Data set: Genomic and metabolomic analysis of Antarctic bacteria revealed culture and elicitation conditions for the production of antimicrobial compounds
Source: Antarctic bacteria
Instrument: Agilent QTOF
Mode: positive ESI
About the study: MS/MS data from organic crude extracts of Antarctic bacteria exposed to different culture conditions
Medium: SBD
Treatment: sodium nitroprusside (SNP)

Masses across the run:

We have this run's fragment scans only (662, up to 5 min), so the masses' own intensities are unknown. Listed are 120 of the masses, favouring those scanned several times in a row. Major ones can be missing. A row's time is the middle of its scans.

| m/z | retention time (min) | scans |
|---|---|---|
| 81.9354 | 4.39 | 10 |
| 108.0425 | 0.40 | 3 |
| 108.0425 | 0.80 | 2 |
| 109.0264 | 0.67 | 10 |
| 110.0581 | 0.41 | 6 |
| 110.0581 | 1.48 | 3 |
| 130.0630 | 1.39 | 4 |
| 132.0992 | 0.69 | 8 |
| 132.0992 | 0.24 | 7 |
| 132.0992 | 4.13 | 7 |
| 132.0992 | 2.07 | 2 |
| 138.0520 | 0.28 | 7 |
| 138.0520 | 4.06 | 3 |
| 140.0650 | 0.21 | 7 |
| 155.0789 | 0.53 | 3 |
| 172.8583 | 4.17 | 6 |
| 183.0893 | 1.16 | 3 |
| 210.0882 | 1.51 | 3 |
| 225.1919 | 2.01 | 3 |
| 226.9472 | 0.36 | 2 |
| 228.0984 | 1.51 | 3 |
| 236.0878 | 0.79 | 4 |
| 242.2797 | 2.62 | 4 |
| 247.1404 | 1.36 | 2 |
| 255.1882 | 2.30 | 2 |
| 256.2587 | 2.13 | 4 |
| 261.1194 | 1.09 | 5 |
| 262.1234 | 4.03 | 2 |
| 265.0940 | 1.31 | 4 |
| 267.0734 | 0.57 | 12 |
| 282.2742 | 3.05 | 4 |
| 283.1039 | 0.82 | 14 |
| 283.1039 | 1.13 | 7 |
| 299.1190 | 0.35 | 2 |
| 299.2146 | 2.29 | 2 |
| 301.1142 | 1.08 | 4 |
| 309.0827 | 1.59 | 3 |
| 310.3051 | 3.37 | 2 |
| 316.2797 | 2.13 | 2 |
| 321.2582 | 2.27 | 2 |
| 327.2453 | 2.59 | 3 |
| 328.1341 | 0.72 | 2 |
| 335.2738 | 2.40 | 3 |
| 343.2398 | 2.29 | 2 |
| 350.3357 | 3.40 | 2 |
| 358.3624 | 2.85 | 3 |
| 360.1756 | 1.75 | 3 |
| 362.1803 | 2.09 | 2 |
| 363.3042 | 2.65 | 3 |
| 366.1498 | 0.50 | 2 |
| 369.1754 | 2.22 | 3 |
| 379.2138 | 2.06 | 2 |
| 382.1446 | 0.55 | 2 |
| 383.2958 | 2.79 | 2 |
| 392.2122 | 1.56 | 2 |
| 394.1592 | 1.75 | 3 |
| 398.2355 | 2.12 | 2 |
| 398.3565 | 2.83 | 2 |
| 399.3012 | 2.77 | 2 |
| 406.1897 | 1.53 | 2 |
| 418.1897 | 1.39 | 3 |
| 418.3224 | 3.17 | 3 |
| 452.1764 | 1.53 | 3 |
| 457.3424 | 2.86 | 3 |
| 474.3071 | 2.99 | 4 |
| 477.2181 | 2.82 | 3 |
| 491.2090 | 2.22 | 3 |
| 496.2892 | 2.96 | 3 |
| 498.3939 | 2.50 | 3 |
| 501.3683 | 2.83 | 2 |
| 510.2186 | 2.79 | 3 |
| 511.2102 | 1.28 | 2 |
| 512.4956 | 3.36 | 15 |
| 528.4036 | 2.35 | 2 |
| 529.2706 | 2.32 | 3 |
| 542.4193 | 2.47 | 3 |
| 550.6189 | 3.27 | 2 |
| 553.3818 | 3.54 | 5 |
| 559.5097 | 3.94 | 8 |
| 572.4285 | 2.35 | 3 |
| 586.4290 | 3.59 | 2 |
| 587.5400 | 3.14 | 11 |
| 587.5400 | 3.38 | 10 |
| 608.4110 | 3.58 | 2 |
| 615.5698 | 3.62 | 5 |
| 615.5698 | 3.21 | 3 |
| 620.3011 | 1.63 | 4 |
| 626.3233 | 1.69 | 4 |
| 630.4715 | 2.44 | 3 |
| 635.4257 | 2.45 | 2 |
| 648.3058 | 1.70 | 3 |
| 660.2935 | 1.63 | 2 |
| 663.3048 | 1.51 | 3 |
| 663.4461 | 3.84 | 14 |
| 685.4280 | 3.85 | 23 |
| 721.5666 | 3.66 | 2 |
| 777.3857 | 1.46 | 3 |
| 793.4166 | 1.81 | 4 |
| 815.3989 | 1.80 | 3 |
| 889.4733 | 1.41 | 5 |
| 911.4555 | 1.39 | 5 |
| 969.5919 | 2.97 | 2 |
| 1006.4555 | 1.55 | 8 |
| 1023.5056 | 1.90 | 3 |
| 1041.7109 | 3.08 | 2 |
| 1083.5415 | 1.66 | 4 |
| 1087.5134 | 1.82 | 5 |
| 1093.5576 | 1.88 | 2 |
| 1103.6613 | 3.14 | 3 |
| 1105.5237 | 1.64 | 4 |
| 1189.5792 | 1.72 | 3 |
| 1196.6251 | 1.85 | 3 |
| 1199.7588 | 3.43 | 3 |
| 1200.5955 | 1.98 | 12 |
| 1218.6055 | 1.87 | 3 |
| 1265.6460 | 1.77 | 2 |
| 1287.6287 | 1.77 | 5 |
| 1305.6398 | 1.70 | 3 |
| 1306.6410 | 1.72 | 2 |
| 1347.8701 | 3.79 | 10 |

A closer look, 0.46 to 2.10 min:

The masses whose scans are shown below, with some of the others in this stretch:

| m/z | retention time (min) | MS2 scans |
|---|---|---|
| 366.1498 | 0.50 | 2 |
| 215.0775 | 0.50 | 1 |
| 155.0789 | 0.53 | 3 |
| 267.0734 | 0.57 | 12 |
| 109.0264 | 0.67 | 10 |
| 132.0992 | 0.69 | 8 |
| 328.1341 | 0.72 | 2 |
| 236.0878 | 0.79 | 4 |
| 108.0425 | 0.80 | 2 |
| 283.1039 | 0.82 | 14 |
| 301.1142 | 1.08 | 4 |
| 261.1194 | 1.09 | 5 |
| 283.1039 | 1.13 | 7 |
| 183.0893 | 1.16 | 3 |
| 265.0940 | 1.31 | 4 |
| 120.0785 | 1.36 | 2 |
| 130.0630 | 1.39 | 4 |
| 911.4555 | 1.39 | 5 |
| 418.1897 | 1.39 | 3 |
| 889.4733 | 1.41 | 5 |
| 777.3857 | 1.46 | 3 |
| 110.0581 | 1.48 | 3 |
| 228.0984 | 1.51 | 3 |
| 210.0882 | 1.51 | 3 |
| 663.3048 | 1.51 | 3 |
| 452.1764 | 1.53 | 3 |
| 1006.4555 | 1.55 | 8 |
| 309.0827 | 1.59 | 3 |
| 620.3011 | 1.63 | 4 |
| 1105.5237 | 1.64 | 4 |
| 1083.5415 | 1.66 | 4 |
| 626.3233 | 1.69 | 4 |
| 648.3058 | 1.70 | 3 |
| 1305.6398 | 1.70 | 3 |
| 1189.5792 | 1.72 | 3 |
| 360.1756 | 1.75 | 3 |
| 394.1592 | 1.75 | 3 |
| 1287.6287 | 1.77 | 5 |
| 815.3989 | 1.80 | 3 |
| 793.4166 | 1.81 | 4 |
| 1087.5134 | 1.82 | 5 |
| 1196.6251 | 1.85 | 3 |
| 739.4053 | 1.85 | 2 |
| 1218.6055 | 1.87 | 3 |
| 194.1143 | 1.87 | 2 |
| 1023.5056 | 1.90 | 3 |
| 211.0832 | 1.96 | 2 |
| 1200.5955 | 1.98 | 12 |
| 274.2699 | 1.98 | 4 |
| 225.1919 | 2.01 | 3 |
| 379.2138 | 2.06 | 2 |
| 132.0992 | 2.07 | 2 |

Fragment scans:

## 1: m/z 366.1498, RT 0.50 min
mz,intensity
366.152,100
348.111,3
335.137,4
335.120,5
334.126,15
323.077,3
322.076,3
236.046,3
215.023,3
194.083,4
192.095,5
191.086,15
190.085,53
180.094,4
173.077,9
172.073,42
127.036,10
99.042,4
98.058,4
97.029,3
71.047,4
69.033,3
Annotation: Mass differences fit CH4O to 334.126.

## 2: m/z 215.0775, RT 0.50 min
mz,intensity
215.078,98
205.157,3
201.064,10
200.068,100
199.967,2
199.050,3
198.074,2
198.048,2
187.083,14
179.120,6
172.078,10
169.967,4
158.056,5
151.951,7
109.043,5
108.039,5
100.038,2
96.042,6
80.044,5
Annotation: Tentative formulas, best first: C7H11N4O4+ 0.72. The first would be C7H10N4O4 as [M+H]+. If C7H11N4O4+: assigned ions: 187.083 C6H11N4O3+, 158.056 C5H8N3O3+. Mass differences fit CO to 187.083.

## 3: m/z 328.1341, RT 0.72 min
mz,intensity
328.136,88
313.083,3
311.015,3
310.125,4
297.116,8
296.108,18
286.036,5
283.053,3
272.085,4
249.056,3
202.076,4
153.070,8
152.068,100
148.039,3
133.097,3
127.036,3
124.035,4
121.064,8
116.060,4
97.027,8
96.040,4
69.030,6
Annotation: Tentative formulas, best first: C13H23NNaO7+ 0.11. Mass differences fit CH4O to 296.108.

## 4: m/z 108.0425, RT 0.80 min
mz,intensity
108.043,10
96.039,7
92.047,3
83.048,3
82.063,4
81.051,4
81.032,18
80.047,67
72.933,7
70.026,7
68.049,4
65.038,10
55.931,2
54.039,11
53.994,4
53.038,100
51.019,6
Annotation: Mass differences fit HCN to 81.032, CO to 80.047.

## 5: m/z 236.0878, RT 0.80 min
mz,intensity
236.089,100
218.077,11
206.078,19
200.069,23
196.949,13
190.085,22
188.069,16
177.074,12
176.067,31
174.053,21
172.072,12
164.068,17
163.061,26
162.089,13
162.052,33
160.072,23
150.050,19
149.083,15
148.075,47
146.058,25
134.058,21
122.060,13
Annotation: Best ion formula, uncertain: C10H15NNaO4+. Estimated probability 0.66.
Peaks:
- m/z 122.060 C7H8NO+ loss of C3H7NaO3
- m/z 146.058 C7H9NNaO+ loss of C3H6O3
- m/z 148.075 C9H10NO+
- m/z 160.072 C8H11NNaO+ loss of C2H4O3
- m/z 162.052 C7H9NNaO2+ loss of C3H6O2
- m/z 162.089 C8H13NNaO+ loss of C2H2O3
- m/z 164.068 C7H11NNaO2+ loss of C3H4O2
- m/z 172.072 C9H11NNaO+ loss of CH2O2 + H2O
- m/z 176.067 C8H11NNaO2+ loss of C2H4O2
- m/z 188.069 C9H11NNaO2+ loss of CH4O2
- m/z 190.085 C9H13NNaO2+ loss of CH2O2
- m/z 206.078 C9H13NNaO3+ loss of CH2O
- m/z 218.077 C10H13NNaO3+ loss of H2O
- m/z 236.089 C10H15NNaO4+ precursor
Candidates for C10H15NO4 [M+Na]+, with the chance of each:
- kainic acid, C=C(C)C1CNC(C(=O)O)C1CC(=O)O (23%)
- something else (77%)

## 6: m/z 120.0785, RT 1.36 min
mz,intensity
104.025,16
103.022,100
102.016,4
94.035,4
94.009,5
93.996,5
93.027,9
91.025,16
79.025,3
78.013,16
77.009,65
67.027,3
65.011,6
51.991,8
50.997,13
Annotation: Best ion formula, uncertain: C6H11NNa+. This ion alone may not settle the call. Some main peaks are unassigned, so the spectrum may be mixed.

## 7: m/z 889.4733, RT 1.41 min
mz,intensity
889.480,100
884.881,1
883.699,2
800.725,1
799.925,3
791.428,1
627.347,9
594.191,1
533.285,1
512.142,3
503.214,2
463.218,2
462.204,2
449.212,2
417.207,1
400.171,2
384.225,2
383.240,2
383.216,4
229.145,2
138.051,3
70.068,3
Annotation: Tentatively CCC(C)C(NC(=O)C1CCCN1C(=O)CNC(=O)C1CCCN1C(=O)C(Cc1ccccc1)NC(=O)C1CCCN1C(=O)C(Cc1ccc(O)cc1)NC(=O)C(N)C(C)C)C(=O)O or a related isomer (C46H64N8O10, [M+H]+). Estimated probability 0.50. Class: Carboxylic acids and derivatives. A better scan would help confirm this.
Peaks:
- m/z 594.191 C27H28N7O9+
- m/z 889.480 C46H65N8O10+ precursor
Candidates for C46H64N8O10 [M+H]+, with the chance of each:
- CCC(C)C(NC(=O)C1CCCN1C(=O)CNC(=O)C1CCCN1C(=O)C(Cc1ccccc1)NC(=O)C1CCCN1C(=O)C(Cc1ccc(O)cc1)NC(=O)C(N)C(C)C)C(=O)O (34%)
- something else (66%)

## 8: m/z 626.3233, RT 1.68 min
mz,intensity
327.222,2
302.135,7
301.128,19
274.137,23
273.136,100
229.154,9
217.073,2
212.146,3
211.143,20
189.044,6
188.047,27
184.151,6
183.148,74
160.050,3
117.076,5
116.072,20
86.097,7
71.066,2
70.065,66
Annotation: Best ion formula, uncertain: C31H44N7O7+. Estimated probability 0.83.
Peaks:
- m/z 70.065 C4H8N+
- m/z 86.097 C5H12N+
- m/z 116.072 C5H10NO2+
- m/z 183.148 C10H19N2O+
- m/z 211.143 C11H19N2O2+
- m/z 229.154 C11H21N2O3+

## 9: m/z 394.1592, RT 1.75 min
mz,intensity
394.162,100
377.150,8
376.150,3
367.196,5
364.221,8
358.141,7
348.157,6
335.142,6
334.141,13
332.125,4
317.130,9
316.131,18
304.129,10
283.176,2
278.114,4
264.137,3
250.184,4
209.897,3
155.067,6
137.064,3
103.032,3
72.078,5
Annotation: Mass differences fit H2O to 376.150, 2 H2O to 358.141, C2H4O2 to 334.141.

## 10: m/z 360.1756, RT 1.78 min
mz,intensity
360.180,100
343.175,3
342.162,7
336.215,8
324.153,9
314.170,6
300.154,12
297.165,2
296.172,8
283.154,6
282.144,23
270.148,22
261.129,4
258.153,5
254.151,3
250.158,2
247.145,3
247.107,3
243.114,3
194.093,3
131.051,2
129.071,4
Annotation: Tentative formulas, best first: C15H26N3O7+ 0.69. The first would be C15H25N3O7 as [M+H]+. If C15H26N3O7+: assigned product ions: 342.162 C15H24N3O6+, 324.153 C15H22N3O5+, 314.170 C14H24N3O5+, 300.154 C13H22N3O5+, 282.144 C13H20N3O4+, 247.145 C14H19N2O2+, 247.107 C13H15N2O3+, 243.114 C14H15N2O2+, 129.071 C10H9+. Mass differences fit 2 H2O to 324.153, CH2O2 to 314.170, C2H4O2 to 300.154.

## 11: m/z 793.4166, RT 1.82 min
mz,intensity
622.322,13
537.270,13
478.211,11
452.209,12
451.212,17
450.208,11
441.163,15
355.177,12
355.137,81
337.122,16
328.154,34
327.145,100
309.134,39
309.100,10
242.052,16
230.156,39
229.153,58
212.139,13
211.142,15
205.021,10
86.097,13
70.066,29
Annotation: Low-mass fragments fit 86.097 C5H12N+, 70.066 C4H8N+. Commonly read as 70.066 (proline immonium), though other structures fit.

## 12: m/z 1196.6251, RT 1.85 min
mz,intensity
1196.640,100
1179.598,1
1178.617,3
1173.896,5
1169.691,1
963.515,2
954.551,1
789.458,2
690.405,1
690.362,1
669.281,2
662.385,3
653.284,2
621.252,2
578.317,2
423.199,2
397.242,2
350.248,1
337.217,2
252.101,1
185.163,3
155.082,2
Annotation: Mass differences fit NH3 to 1179.598, H2O to 1178.617.

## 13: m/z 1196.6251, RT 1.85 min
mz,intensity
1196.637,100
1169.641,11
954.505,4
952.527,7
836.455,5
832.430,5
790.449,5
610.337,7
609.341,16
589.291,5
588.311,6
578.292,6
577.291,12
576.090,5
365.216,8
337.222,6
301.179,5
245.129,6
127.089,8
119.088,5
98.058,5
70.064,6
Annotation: Low-mass fragments fit 70.064 C4H8N+. Commonly read as 70.064 (proline immonium), though other structures fit.

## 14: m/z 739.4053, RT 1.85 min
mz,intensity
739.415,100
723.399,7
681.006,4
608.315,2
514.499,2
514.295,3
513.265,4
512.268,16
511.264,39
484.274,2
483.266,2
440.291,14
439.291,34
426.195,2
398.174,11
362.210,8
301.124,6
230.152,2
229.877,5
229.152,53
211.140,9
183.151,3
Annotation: Best ion formula, uncertain: C37H55N8O8+. A better scan would help confirm this. Estimated probability 0.66.
Peaks:
- m/z 230.152 C15H20NO+
- m/z 426.195 C18H28N5O7+
- m/z 739.415 C37H55N8O8+ precursor

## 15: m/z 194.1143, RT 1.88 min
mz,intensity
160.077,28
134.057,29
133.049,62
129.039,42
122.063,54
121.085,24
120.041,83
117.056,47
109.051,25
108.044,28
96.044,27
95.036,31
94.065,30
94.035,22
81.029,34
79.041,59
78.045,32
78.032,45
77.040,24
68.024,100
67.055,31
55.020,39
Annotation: Low-mass fragments fit 121.085 C5H13O3+, 67.055 C5H7+.

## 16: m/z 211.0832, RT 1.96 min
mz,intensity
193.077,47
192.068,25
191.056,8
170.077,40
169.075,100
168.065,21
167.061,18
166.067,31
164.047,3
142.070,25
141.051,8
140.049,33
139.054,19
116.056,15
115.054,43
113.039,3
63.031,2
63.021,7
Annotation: C13H11N2O+; most likely C13H10N2O as [M+H]+. No structure assigned. Estimated probability 0.88.
Peaks:
- m/z 115.054 C9H7+ loss of C4H4N2O
- m/z 139.054 C11H7+ loss of C2H4N2O
- m/z 140.049 C10H6N+ loss of C3H5NO
- m/z 167.061 C11H7N2+ loss of C2H4O
- m/z 169.075 C11H9N2+ loss of C2H2O
- m/z 193.077 C13H9N2+ loss of H2O

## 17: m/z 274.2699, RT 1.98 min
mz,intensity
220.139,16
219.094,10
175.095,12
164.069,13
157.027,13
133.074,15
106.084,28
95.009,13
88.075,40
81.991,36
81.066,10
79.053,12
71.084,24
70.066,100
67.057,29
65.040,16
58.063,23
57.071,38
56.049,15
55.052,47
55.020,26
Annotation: Low-mass fragments fit 71.084 C5H11+, 70.066 C4H8N+, 65.040 C5H5+, 57.071 C4H9+, 56.049 C3H6N+. Commonly read as 70.066 (proline immonium), though other structures fit.

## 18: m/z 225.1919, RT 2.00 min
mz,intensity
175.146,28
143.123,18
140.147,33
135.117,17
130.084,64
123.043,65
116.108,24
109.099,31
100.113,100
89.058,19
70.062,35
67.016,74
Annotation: Unknown.

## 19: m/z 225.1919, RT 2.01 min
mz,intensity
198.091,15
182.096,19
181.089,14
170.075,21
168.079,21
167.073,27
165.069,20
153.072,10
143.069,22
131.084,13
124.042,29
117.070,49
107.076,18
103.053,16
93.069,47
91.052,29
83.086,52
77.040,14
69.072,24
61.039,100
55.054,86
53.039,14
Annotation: Not annotated.

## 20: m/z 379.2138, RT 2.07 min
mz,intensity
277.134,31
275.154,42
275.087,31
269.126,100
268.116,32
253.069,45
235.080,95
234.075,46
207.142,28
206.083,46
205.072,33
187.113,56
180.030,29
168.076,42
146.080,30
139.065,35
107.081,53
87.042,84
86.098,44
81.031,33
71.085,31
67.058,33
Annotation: Low-mass fragments fit 146.080 C6H12NO3+, 86.098 C5H12N+, 71.085 C5H11+. Commonly read as 86.098 (leucine or isoleucine immonium), though other structures fit.

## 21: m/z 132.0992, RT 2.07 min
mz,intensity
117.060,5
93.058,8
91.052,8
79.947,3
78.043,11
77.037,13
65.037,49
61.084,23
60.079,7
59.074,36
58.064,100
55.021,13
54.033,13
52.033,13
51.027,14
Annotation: Low-mass fragments fit 58.064 C3H8N+.

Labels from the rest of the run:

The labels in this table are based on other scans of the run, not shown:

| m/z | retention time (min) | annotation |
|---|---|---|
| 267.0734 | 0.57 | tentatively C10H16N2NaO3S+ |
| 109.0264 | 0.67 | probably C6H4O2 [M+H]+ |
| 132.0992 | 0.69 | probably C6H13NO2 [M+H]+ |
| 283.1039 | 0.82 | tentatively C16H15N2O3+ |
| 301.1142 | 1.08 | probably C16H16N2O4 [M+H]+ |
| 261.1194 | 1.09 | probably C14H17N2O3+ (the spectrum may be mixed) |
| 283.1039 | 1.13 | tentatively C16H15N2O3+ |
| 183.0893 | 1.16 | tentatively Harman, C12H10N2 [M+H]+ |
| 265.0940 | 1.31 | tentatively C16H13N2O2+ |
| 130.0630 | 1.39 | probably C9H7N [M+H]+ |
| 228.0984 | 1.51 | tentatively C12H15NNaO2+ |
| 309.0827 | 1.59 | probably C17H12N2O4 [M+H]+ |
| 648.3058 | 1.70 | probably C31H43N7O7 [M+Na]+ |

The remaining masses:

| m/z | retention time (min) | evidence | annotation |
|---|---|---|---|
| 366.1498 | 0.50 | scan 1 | unknown |
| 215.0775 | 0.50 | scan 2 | unknown |
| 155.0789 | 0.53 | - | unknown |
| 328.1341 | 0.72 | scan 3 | unknown |
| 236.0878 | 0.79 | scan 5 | tentatively C10H15NNaO4+ |
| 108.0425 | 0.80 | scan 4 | unknown |
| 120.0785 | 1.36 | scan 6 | tentatively C6H11NNa+ (the spectrum may be mixed) |
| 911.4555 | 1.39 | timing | probably [M+Na]+ of the molecule that gives 889.4733 (C46H64N8O10) |
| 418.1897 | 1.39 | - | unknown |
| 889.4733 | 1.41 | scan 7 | tentatively CCC(C)C(NC(=O)C1CCCN1C(=O)CNC(=O)C1CCCN1C(=O)C(Cc1ccccc1)NC(=O)C1CCCN1C(=O)C(Cc1ccc(O)cc1)NC(=O)C(N)C(C)C)C(=O)O or an isomer, C46H64N8O10 [M+H]+ |
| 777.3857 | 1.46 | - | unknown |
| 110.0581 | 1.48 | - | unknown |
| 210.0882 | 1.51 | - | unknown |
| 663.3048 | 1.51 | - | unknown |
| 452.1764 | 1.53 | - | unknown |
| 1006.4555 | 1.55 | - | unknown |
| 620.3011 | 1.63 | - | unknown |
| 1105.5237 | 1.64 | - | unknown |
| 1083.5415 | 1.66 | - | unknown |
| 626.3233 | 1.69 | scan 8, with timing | probably [M+H]+ of the molecule that gives 648.3058 (C31H43N7O7) |
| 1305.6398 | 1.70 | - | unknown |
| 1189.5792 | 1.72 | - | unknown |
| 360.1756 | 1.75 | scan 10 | unknown |
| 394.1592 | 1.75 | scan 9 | unknown |
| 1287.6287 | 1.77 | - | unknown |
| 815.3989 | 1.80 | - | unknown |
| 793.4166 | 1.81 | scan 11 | unknown |
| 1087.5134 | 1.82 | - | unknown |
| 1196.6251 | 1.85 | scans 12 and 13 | unknown |
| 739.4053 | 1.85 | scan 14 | tentatively C37H55N8O8+ |
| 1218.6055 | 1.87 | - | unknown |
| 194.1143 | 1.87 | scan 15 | unknown |
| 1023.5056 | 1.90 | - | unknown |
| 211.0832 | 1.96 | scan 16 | probably C13H10N2O [M+H]+ |
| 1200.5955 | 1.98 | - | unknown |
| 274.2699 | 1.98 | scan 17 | unknown |
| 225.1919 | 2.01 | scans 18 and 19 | unknown |
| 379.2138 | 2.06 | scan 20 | unknown |
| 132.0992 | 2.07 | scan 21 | unknown |

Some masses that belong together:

- At 1.41 min, 2 masses probably come from one molecule, tentatively CCC(C)C(NC(=O)C1CCCN1C(=O)CNC(=O)C1CCCN1C(=O)C(Cc1ccccc1)NC(=O)C1CCCN1C(=O)C(Cc1ccc(O)cc1)NC(=O)C(N)C(C)C)C(=O)O or an isomer (C46H64N8O10): 889.4733 [M+H]+ and 911.4555 [M+Na]+.
- At 1.70 min, 2 masses probably come from one molecule, C31H43N7O7: 648.3058 [M+Na]+ and 626.3233 [M+H]+.